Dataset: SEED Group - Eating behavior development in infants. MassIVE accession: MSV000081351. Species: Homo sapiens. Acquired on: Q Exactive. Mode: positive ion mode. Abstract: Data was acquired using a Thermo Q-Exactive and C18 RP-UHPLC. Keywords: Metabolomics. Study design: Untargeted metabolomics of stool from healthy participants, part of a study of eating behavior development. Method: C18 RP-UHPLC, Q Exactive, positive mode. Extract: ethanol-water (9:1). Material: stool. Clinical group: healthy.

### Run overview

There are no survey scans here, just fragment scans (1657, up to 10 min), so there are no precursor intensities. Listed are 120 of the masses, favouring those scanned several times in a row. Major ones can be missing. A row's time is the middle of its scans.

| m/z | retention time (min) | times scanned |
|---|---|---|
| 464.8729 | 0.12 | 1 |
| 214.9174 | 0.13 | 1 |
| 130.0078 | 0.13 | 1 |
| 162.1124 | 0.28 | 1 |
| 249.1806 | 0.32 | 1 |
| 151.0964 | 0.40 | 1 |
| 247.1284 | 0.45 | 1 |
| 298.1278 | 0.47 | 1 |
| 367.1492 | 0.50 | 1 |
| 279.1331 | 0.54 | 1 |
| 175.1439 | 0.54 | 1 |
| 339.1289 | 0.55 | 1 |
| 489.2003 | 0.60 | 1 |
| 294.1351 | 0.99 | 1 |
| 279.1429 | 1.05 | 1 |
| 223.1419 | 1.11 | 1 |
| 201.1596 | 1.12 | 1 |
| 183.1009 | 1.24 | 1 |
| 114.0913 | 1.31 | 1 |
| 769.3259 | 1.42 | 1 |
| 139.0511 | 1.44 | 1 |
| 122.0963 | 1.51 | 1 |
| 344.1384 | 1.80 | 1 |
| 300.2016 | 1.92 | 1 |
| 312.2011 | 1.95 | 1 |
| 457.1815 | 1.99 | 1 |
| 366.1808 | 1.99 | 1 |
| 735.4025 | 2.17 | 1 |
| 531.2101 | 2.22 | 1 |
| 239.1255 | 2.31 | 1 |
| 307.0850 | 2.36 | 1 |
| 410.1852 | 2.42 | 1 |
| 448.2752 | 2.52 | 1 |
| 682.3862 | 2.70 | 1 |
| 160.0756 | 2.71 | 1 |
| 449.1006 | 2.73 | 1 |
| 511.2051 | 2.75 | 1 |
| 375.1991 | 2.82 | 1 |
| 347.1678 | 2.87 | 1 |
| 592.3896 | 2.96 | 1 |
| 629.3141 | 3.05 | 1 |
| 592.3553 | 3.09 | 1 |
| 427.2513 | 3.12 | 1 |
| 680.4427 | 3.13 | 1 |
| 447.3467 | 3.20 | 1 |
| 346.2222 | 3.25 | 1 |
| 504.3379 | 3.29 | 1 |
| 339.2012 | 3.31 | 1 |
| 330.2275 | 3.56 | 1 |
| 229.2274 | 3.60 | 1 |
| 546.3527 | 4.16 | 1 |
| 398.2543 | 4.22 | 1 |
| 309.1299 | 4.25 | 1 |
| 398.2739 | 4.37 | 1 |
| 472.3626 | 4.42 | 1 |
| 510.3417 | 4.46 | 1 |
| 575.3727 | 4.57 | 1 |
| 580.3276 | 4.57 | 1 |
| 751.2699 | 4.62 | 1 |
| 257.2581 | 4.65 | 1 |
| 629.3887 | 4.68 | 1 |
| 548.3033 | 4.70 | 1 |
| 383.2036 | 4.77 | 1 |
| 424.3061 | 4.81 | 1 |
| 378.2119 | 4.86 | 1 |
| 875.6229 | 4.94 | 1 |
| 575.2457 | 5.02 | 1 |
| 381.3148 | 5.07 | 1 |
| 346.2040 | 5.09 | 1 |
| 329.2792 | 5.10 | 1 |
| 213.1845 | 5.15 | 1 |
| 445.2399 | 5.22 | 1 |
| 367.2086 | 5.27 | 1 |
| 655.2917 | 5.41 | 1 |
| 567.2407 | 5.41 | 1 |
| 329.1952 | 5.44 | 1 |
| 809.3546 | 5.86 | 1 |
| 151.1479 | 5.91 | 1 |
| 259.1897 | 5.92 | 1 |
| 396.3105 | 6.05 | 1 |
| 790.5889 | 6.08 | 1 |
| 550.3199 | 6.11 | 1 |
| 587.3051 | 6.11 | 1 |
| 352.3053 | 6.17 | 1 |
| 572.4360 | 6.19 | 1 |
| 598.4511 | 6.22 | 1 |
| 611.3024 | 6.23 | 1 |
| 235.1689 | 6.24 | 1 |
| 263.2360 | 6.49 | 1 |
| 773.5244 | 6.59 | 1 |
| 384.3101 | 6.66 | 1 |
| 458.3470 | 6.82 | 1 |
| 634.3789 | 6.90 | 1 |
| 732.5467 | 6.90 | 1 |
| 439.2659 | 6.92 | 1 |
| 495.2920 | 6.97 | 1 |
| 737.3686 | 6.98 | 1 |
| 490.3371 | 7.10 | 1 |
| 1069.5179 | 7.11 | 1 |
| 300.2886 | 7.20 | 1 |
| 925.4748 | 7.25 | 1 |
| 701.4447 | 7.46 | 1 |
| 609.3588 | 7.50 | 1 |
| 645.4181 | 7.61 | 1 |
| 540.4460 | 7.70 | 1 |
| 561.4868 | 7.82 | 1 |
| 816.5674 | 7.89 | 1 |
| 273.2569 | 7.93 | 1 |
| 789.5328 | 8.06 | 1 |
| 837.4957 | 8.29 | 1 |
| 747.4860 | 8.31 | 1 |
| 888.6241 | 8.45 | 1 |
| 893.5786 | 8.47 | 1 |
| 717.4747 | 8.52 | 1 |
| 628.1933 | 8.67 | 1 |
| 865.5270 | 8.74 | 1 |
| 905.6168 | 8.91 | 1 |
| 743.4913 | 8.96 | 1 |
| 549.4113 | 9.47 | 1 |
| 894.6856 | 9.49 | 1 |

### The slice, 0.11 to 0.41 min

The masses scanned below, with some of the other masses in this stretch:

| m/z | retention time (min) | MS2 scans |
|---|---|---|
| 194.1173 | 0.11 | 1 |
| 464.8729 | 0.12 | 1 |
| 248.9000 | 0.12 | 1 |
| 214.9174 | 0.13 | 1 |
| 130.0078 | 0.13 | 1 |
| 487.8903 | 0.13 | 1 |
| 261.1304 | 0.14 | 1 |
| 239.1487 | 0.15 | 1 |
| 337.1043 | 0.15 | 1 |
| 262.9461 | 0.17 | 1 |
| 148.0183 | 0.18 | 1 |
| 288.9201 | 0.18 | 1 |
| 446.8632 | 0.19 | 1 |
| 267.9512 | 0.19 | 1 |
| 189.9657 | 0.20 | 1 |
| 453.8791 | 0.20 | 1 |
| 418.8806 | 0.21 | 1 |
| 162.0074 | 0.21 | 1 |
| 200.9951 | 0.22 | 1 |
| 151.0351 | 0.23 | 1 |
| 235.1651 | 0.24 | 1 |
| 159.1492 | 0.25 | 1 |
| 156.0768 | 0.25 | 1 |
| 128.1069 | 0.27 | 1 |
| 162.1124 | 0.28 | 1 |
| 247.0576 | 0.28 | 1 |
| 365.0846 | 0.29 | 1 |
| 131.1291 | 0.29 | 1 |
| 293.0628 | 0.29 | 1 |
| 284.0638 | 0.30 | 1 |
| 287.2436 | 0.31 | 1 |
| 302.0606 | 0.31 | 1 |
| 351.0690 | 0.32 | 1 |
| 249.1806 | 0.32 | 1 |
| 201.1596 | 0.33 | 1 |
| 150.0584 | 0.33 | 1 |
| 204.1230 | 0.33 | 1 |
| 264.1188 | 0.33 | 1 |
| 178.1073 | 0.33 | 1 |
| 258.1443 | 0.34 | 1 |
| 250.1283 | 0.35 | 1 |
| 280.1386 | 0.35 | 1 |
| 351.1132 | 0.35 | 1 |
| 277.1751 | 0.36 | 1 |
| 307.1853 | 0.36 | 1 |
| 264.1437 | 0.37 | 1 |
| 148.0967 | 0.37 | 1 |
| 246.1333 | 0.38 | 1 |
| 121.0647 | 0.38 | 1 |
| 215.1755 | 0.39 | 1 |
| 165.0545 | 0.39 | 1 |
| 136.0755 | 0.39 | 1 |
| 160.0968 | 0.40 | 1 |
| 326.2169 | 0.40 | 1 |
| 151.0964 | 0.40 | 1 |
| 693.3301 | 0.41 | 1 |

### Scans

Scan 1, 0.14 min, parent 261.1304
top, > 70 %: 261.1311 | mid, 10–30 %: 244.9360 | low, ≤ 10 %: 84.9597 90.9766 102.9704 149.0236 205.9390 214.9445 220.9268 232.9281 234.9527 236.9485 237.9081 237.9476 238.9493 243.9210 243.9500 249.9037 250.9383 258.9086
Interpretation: Ion formula C10H22NaO6+; adduct and structure open. Another ion of the same compound would help confirm this.

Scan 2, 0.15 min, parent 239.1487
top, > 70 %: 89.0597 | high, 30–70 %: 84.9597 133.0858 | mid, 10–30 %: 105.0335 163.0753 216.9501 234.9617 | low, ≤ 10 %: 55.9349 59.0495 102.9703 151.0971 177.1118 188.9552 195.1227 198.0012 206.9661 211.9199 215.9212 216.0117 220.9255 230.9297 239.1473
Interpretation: Likely pentaethylene glycol, OCCOCCOCCOCCOCCO (C10H22O6, [M+H]+).
Possible structures for C10H22O6 [M+H]+ (probability):
- pentaethylene glycol, OCCOCCOCCOCCOCCO: 85%
- not listed: 15%
Fragment ions:
- 59.0495 = C3H7O+
- 89.0597 = C4H9O2+ (*CCOCCO)
- 105.0335 = C7H5O+
- 195.1227 = C8H19O5+ loss of C2H4O
- 239.1473 = precursor

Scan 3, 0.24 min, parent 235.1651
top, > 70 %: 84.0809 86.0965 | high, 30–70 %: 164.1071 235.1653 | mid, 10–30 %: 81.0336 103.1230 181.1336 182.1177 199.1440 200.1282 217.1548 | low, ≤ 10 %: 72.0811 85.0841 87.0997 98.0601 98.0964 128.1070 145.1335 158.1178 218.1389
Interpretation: C10H23N2O4+; most likely C10H22N2O4 as [M+H]+. No structure assigned. Likely class: Organooxygen compounds.
Possible structures for C10H22N2O4 [M+H]+ (probability):
- 1-(5-aminopentylamino)-3,4,5-trihydroxypentan-2-one, NCCCCCNCC(=O)C(O)C(O)CO: 39%
- NCCCCCNCC1OC(O)C(O)C1O (in silico): 3%
- not listed: 58%
Fragment ions:
- 72.0811 = C4H10N+
- 81.0336 = C5H5O+
- 84.0809 = C5H10N+
- 86.0965 = C5H12N+
- 98.0601 = C5H8NO+
- 103.1230 = C5H15N2+
- 158.1178 = C8H16NO2+ loss of C2H7NO2
- 164.1071 = C10H14NO+
- 181.1336 = C10H17N2O+ loss of 3 H2O
- 182.1177 = C10H16NO2+ loss of 2 H2O + NH3
- 199.1440 = C10H19N2O2+ loss of 2 H2O
- 200.1282 = C10H18NO3+ loss of H2O + NH3
- 217.1548 = C10H21N2O3+ loss of H2O
- 218.1389 = C10H20NO4+ loss of NH3
- 235.1653 = precursor

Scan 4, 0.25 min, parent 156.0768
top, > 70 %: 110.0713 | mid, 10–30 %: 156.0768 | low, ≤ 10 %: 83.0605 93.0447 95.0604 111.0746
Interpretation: histidine, NC(Cc1c[nH]cn1)C(=O)O; C6H9N3O2, [M+H]+. No standard was run.
Possible structures for C6H9N3O2 [M+H]+ (probability):
- histidine, NC(Cc1c[nH]cn1)C(=O)O: 91%
- not listed: 9%
Fragment ions:
- 95.0604 = C5H7N2+ loss of CH3NO2
- 110.0713 = C5H8N3+ histidine immonium
- 156.0768 = precursor

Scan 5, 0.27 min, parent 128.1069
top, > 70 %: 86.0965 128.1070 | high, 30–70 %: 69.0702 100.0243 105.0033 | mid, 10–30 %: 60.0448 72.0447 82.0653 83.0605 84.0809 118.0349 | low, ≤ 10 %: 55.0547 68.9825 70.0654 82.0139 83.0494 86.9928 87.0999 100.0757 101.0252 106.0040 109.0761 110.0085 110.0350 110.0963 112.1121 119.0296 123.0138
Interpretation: Ion formula C7H14NO+; adduct and structure open.
Fragment ions:
- 55.0547 = C4H7+ loss of C3H7NO
- 60.0448 = C2H6NO+ loss of C5H8
- 69.0702 = C5H9+ loss of C2H5NO
- 70.0654 = C4H8N+ loss of C3H6O
- 72.0447 = C3H6NO+ loss of C4H8
- 82.0653 = C5H8N+ loss of C2H6O
- 84.0809 = C5H10N+ loss of C2H4O
- 86.0965 = C5H12N+ loss of C2H2O
- 100.0757 = C5H10NO+ loss of C2H4
- 110.0963 = C7H12N+ loss of H2O
- 128.1070 = precursor

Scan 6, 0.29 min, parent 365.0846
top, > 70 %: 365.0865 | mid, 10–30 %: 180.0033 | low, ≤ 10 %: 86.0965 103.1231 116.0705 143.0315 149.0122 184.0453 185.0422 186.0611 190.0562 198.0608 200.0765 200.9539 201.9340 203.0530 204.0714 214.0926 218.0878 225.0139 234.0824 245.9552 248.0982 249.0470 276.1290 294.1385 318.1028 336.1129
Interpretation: By mass alone: 116.0705 C5H10NO2+, 103.1231 C5H15N2+, 86.0965 C5H12N+. Possible markers: 86.0965 (leucine or isoleucine immonium).

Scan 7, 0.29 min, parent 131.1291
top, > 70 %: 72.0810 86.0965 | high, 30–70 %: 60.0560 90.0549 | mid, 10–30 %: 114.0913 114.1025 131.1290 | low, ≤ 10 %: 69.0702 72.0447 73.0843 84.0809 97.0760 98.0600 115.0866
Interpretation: Likely Agmatine, N=C(N)NCCCCN (C5H14N4, [M+H]+).
Possible structures for C5H14N4 [M+H]+ (probability):
- Agmatine, N=C(N)NCCCCN: 86%
- not listed: 14%
Fragment ions:
- 72.0810 = C4H10N+ (*CCCCN)
- 114.1025 = C5H12N3+ loss of NH3
- 131.1290 = precursor

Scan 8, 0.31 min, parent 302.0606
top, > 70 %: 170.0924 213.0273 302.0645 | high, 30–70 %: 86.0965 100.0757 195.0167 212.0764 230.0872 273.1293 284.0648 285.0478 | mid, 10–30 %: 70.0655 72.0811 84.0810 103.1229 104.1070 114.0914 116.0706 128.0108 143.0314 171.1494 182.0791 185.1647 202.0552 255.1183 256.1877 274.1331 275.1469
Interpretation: By mass alone: 116.0706 C5H10NO2+, 100.0757 C5H10NO+, 86.0965 C5H12N+, 84.0810 C5H10N+, 72.0811 C4H10N+, 70.0655 C4H8N+. Possible markers: 86.0965 (leucine or isoleucine immonium), 84.0810 (lysine or pipecolate immonium), 70.0655 (proline immonium).

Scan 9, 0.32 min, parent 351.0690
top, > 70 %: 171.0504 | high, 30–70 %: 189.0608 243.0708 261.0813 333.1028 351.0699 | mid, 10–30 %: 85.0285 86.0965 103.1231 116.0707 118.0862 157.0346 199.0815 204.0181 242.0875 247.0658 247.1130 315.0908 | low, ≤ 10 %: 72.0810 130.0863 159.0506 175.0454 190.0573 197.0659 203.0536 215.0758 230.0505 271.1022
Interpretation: By mass alone: 130.0863 C6H12NO2+, 118.0862 C5H12NO2+, 116.0707 C5H10NO2+, 103.1231 C5H15N2+, 86.0965 C5H12N+, 85.0285 C4H5O2+, 72.0810 C4H10N+. Possible markers: 86.0965 (leucine or isoleucine immonium).

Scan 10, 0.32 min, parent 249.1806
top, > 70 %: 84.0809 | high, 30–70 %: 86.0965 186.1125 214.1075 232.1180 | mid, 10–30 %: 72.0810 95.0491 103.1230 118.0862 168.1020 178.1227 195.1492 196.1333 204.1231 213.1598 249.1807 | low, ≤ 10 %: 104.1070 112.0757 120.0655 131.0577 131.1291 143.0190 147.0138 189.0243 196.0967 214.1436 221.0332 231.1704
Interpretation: C11H25N2O4+; most likely C11H24N2O4 as [M+H]+. No structure assigned.
Fragment ions:
- 72.0810 = C4H10N+
- 84.0809 = C5H10N+
- 86.0965 = C5H12N+
- 95.0491 = C6H7O+
- 103.1230 = C5H15N2+
- 104.1070 = C5H14NO+
- 112.0757 = C6H10NO+
- 118.0862 = C5H12NO2+
- 120.0655 = C4H10NO3+
- 168.1020 = C9H14NO2+
- 178.1227 = C11H16NO+
- 186.1125 = C9H16NO3+
- 195.1492 = C11H19N2O+ loss of 3 H2O
- 196.1333 = C11H18NO2+ loss of 2 H2O + NH3
- 204.1231 = C9H18NO4+ loss of C2H7N
- 213.1598 = C11H21N2O2+ loss of 2 H2O
- 214.1436 = C11H20NO3+ loss of H2O + NH3
- 231.1704 = C11H23N2O3+ loss of H2O
- 249.1807 = precursor

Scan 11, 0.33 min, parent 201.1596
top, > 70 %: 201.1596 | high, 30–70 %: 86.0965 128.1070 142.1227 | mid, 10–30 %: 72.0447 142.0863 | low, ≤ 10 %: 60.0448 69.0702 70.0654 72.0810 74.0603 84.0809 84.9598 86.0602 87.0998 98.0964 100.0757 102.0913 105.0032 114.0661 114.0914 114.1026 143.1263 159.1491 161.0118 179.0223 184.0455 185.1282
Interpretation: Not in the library, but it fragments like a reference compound (CCNCCCCCNC(C)=O) offset by +27.9949 = +CO. Likely C10H20N2O2, observed as [M+H]+. Treat the relationship as a lead only.
Fragment ions:
- 60.0448 = C2H6NO+
- 69.0702 = C5H9+
- 72.0447 = C3H6NO+
- 86.0965 = C5H12N+
- 114.0914 = C6H12NO+ loss of C4H9NO
- 128.1070 = C7H14NO+ loss of C3H7NO
- 142.1227 = C8H16NO+ loss of C2H5NO
- 159.1491 = C8H19N2O+ loss of C2H2O
- 201.1596 = precursor

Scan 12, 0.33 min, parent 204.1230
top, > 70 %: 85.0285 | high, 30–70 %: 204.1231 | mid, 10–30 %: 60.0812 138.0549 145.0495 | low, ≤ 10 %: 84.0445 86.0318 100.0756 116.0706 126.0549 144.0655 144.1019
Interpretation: Formula C9H18NO4, ion [M]+. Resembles Acetylcarnitine (CC(=O)OC(CC(=O)O)C[N+](C)(C)C) but not peak for peak; possibly an isomer. Shorthand CAR 2:0.
Fragment ions:
- 60.0812 = C3H10N+
- 85.0285 = C4H5O2+
- 144.1019 = C7H14NO2+ loss of C2H4O2
- 145.0495 = C6H9O4+ loss of C3H9N
- 204.1231 = precursor

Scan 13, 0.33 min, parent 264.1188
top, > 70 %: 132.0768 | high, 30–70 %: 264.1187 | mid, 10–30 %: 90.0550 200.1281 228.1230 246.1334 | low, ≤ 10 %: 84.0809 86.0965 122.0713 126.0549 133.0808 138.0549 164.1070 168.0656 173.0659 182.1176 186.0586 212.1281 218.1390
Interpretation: Ion formula C9H18N3O6+; adduct and structure open. Another ion of the same compound would help confirm this.
Fragment ions:
- 84.0809 = C5H10N+
- 86.0965 = C5H12N+
- 90.0550 = C3H8NO2+
- 122.0713 = C6H8N3+
- 132.0768 = C4H10N3O2+
- 138.0549 = C7H8NO2+
- 264.1187 = precursor

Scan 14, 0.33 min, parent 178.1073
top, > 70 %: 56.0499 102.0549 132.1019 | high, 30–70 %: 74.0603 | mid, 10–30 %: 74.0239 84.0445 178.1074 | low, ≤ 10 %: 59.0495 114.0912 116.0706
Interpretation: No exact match. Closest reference: threonine, CC(O)C(N)C(=O)O ([M+H]+ 120.0655), shifted by +58.0419 (+C3H6O). Ion C7H16NO4+, neutral C7H15NO4. Treat the relationship as a lead only.
Fragment ions:
- 56.0499 = C3H6N+
- 74.0239 = C2H4NO2+
- 74.0603 = C3H8NO+
- 84.0445 = C4H6NO+
- 102.0549 = C4H8NO2+ loss of C3H8O2
- 114.0912 = C6H12NO+ loss of CH2O2 + H2O
- 116.0706 = C5H10NO2+ loss of C2H6O2
- 132.1019 = C6H14NO2+ loss of CH2O2
- 178.1074 = precursor

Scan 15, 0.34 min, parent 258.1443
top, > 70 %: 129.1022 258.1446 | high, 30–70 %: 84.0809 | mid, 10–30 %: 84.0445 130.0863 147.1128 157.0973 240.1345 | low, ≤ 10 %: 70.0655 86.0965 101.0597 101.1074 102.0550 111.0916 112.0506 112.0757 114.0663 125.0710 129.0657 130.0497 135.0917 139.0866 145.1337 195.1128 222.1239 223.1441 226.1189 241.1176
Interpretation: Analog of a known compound (NC(CCCCNC(=O)CCC(N)C(=O)O)C(=O)O); mass difference -18.0106, -H2O. That gives C11H20N3O4+. The formula is firmer than the structure.
Fragment ions:
- 70.0655 = C4H8N+
- 84.0445 = C4H6NO+
- 84.0809 = C5H10N+
- 101.1074 = C5H13N2+
- 102.0550 = C4H8NO2+
- 111.0916 = C6H11N2+
- 112.0757 = C6H10NO+
- 129.1022 = C6H13N2O+
- 130.0497 = C5H8NO3+
- 130.0863 = C6H12NO2+
- 147.1128 = C6H15N2O2+
- 195.1128 = C10H15N2O2+ loss of CH5NO2
- 240.1345 = C11H18N3O3+ loss of H2O
- 241.1176 = C11H17N2O4+ loss of NH3
- 258.1446 = precursor

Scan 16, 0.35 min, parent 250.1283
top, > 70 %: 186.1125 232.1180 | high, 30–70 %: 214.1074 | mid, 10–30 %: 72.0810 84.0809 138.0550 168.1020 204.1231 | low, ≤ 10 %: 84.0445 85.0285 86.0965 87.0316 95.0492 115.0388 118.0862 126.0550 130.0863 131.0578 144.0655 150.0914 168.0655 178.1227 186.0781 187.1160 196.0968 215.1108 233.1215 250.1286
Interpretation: C10H20NO6+; most likely C10H19NO6 as [M+H]+. No structure assigned.
Possible structures for C10H19NO6 [M+H]+ (probability):
- CC(C)C(NCC1(O)OCC(O)C1O)C(=O)O (in silico): 14%
- CC(C)C(NCC(=O)C(O)C(O)CO)C(=O)O: 13%
- O=C(O)CCCCNCC1(O)OCC(O)C1O: 4%
- not listed: 69%
Fragment ions:
- 72.0810 = C4H10N+
- 84.0809 = C5H10N+
- 86.0965 = C5H12N+
- 118.0862 = C5H12NO2+
- 126.0550 = C6H8NO2+
- 138.0550 = C7H8NO2+
- 144.0655 = C6H10NO3+
- 150.0914 = C9H12NO+
- 168.1020 = C9H14NO2+
- 186.1125 = C9H16NO3+ loss of CH2O2 + H2O
- 196.0968 = C10H14NO3+ loss of 3 H2O
- 204.1231 = C9H18NO4+ loss of CH2O2
- 214.1074 = C10H16NO4+ loss of 2 H2O
- 232.1180 = C10H18NO5+ loss of H2O
- 250.1286 = precursor

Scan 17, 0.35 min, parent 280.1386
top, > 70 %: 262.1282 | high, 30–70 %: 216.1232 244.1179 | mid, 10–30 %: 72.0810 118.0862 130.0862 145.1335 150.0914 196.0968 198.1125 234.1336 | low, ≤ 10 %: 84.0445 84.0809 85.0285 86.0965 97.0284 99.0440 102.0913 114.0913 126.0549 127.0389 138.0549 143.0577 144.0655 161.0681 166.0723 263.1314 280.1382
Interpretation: C11H22NO7+; most likely C11H21NO7 as [M+H]+. No structure assigned.
Possible structures for C11H21NO7 [M+H]+ (probability):
- N-(1-Deoxy-1-fructosyl)valine, CC(C)C(NCC1(O)OC(CO)C(O)C1O)C(=O)O: 16%
- CC(C)C(NCC(=O)C(O)C(O)C(O)CO)C(=O)O: 8%
- N-(1-deoxy-fructopyranos-1-yl)-valine betaine, CC(C)C(NCC1(O)OCC(O)C(O)C1O)C(=O)O: 7%
- not listed: 69%
Fragment ions:
- 72.0810 = C4H10N+
- 84.0809 = C5H10N+
- 85.0285 = C4H5O2+
- 86.0965 = C5H12N+
- 97.0284 = C5H5O2+
- 102.0913 = C5H12NO+
- 118.0862 = C5H12NO2+
- 126.0549 = C6H8NO2+
- 127.0389 = C6H7O3+
- 130.0862 = C6H12NO2+
- 138.0549 = C7H8NO2+
- 150.0914 = C9H12NO+
- 196.0968 = C10H14NO3+
- 198.1125 = C10H16NO3+
- 216.1232 = C10H18NO4+ loss of CH2O2 + H2O
- 234.1336 = C10H20NO5+ loss of CH2O2
- 244.1179 = C11H18NO5+ loss of 2 H2O
- 262.1282 = C11H20NO6+ loss of H2O
- 280.1382 = precursor

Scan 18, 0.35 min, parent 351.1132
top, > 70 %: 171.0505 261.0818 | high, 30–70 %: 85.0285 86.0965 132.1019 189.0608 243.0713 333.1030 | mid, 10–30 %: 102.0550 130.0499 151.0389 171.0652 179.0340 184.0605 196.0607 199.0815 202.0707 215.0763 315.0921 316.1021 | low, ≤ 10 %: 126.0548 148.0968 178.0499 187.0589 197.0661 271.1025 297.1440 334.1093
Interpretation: Neutral losses: H2O to 333.1030, 2 H2O to 315.0921, C6H10O5 to 189.0608, C6H12O6 to 171.0505. By mass alone: 148.0968 C6H14NO3+, 132.1019 C6H14NO2+, 130.0499 C5H8NO3+, 102.0550 C4H8NO2+, 86.0965 C5H12N+, 85.0285 C4H5O2+. Possible markers: 86.0965 (leucine or isoleucine immonium).

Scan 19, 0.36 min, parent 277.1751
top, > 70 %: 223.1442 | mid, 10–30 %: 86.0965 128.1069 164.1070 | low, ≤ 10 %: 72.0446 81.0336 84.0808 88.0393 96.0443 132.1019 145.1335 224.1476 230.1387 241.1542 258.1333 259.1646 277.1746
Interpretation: C12H25N2O5+; most likely C12H24N2O5 as [M+H]+. No structure assigned.
Possible structures for C12H24N2O5 [M+H]+ (probability):
- CC(=O)NCCCCCNCC(=O)C(O)C(O)CO (in silico): 12%
- not listed: 88%
Fragment ions:
- 84.0808 = C5H10N+
- 86.0965 = C5H12N+
- 128.1069 = C7H14NO+
- 132.1019 = C6H14NO2+
- 145.1335 = C7H17N2O+
- 164.1070 = C10H14NO+
- 223.1442 = C12H19N2O2+ loss of 3 H2O
- 230.1387 = C11H20NO4+ loss of CH5NO
- 277.1746 = precursor

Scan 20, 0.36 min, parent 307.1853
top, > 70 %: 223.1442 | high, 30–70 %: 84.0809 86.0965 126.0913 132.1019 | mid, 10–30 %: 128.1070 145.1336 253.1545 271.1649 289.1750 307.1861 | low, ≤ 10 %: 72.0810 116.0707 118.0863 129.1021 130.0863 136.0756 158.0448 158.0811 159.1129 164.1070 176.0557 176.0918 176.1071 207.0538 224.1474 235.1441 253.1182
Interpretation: C13H27N2O6+; most likely C13H26N2O6 as [M+H]+. No structure assigned.
Possible structures for C13H26N2O6 [M+H]+ (probability):
- CC(=O)NCCCCCNCC(=O)C(O)C(O)C(O)CO (in silico): 15%
- CC(=O)NCCCCCNC(C=O)C(O)C(O)C(O)CO (in silico): 4%
- not listed: 81%
Fragment ions:
- 72.0810 = C4H10N+
- 84.0809 = C5H10N+
- 86.0965 = C5H12N+
- 126.0913 = C7H12NO+
- 128.1070 = C7H14NO+
- 130.0863 = C6H12NO2+
- 132.1019 = C6H14NO2+
- 145.1336 = C7H17N2O+
- 158.0448 = C6H8NO4+
- 159.1129 = C7H15N2O2+
- 164.1070 = C10H14NO+
- 176.1071 = C11H14NO+
- 223.1442 = C12H19N2O2+
- 235.1441 = C13H19N2O2+
- 253.1545 = C13H21N2O3+ loss of 3 H2O
- 271.1649 = C13H23N2O4+ loss of 2 H2O
- 289.1750 = C13H25N2O5+ loss of H2O
- 307.1861 = precursor

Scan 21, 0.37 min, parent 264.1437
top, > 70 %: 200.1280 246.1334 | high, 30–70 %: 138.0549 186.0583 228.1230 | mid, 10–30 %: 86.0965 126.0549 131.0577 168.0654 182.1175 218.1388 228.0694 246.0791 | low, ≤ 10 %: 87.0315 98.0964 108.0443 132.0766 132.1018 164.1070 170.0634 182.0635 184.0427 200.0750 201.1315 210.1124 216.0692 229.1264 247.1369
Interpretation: C11H22NO6+; most likely C11H21NO6 as [M+H]+. No structure assigned.
Possible structures for C11H21NO6 [M+H]+ (probability):
- CC(C)CC(NC(C=O)C(O)C(O)CO)C(=O)O (in silico): 7%
- CC(C)CC(NCC(=O)C(O)C(O)CO)C(=O)O: 4%
- not listed: 89%
Fragment ions:
- 86.0965 = C5H12N+
- 98.0964 = C6H12N+
- 108.0443 = C6H6NO+
- 126.0549 = C6H8NO2+
- 132.1018 = C6H14NO2+
- 138.0549 = C7H8NO2+
- 164.1070 = C10H14NO+
- 168.0654 = C8H10NO3+
- 182.1175 = C10H16NO2+
- 200.1280 = C10H18NO3+ loss of CH2O2 + H2O
- 210.1124 = C11H16NO3+ loss of 3 H2O
- 218.1388 = C10H20NO4+ loss of CH2O2
- 228.1230 = C11H18NO4+ loss of 2 H2O
- 246.1334 = C11H20NO5+ loss of H2O

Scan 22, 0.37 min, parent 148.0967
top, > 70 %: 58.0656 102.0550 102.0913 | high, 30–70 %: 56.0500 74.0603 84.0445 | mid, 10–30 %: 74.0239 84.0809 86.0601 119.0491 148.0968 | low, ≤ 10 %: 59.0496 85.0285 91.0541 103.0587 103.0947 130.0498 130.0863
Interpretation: Ion formula C6H14NO3+; adduct and structure open.
Fragment ions:
- 56.0500 = C3H6N+ loss of C3H8O3
- 58.0656 = C3H8N+ loss of C3H6O3
- 59.0496 = C3H7O+ loss of C3H7NO2
- 74.0239 = C2H4NO2+ loss of C4H10O
- 74.0603 = C3H8NO+ loss of C3H6O2
- 84.0445 = C4H6NO+
- 84.0809 = C5H10N+ loss of CH2O2 + H2O
- 85.0285 = C4H5O2+
- 86.0601 = C4H8NO+ loss of C2H6O2
- 102.0550 = C4H8NO2+ loss of C2H6O
- 102.0913 = C5H12NO+ loss of CH2O2
- 130.0863 = C6H12NO2+ loss of H2O
- 148.0968 = precursor

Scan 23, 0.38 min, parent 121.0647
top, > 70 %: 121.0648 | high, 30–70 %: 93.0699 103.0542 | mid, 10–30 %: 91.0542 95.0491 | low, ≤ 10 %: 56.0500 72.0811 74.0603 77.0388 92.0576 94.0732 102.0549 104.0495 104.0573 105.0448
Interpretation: Ion formula C8H9O+; adduct and structure open.
Fragment ions:
- 77.0388 = C6H5+ loss of C2H4O
- 91.0542 = C7H7+ loss of CH2O
- 93.0699 = C7H9+ loss of CO
- 95.0491 = C6H7O+ loss of C2H2
- 103.0542 = C8H7+ loss of H2O
- 121.0648 = precursor

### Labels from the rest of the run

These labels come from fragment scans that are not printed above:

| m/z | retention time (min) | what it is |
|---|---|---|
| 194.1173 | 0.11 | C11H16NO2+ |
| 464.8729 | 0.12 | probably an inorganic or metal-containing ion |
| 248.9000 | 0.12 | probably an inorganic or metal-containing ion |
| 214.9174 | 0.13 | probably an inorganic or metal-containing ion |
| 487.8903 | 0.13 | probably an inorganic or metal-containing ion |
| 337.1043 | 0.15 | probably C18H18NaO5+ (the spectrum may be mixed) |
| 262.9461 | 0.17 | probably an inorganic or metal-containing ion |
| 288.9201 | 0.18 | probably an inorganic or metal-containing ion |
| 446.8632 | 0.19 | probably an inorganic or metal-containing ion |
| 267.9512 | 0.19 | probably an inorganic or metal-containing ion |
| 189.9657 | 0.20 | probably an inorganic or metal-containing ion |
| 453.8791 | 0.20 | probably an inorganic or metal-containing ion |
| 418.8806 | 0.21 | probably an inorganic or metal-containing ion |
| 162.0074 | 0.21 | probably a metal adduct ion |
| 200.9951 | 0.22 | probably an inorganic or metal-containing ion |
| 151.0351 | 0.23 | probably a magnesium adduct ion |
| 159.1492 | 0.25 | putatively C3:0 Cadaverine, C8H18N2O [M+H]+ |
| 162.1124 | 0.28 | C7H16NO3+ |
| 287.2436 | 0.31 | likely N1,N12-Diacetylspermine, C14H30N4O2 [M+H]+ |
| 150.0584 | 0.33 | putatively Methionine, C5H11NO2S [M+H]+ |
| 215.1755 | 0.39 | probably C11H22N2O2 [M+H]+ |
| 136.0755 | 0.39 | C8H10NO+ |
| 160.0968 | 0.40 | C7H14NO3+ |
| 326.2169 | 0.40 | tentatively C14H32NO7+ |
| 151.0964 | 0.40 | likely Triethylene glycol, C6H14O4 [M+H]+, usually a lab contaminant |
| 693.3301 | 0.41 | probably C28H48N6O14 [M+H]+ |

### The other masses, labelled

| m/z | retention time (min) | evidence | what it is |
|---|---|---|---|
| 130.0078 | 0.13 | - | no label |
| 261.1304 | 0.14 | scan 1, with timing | probably [M+Na]+ of the molecule that gives 239.1487 (likely pentaethylene glycol), usually a lab contaminant |
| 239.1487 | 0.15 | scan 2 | likely pentaethylene glycol, C10H22O6 [M+H]+, usually a lab contaminant |
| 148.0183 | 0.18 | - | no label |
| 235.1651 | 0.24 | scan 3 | probably C10H22N2O4 [M+H]+ |
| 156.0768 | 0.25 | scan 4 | histidine, C6H9N3O2 [M+H]+ |
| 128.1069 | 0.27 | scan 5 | C7H14NO+ |
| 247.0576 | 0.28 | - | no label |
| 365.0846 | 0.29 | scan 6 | no label |
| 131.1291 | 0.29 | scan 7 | likely Agmatine, C5H14N4 [M+H]+ |
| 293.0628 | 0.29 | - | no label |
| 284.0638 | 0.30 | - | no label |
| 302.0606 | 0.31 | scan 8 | no label |
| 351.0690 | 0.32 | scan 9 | no label |
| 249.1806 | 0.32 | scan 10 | probably C11H24N2O4 [M+H]+ |
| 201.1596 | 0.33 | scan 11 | probably C10H20N2O2 [M+H]+ |
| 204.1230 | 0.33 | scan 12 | tentatively Acetylcarnitine or an isomer, C9H18NO4 [M]+ |
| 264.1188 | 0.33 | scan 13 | probably C9H18N3O6+ |
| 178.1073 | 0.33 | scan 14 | probably C7H15NO4 [M+H]+ |
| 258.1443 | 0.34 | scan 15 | C11H20N3O4+ |
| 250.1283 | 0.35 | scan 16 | probably C10H19NO6 [M+H]+ |
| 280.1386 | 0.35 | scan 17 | probably C11H21NO7 [M+H]+ |
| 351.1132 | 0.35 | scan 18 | no label |
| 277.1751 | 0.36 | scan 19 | probably C12H24N2O5 [M+H]+ |
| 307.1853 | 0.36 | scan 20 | probably C13H26N2O6 [M+H]+ |
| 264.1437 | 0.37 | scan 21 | probably C11H21NO6 [M+H]+ |
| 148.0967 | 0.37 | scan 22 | C6H14NO3+ |
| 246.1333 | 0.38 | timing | probably [M+H-H2O]+ of the molecule that gives 264.1437 (C11H21NO6) |
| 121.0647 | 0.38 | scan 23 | C8H9O+ |
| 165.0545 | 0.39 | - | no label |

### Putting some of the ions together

- At 0.15 min, 2 masses probably come from one molecule, likely pentaethylene glycol (C10H22O6), usually a lab contaminant: 239.1487 [M+H]+ and 261.1304 [M+Na]+.
- At 0.37 min, 2 masses probably come from one molecule, C11H21NO6: 264.1437 [M+H]+ and 246.1333 [M+H-H2O]+.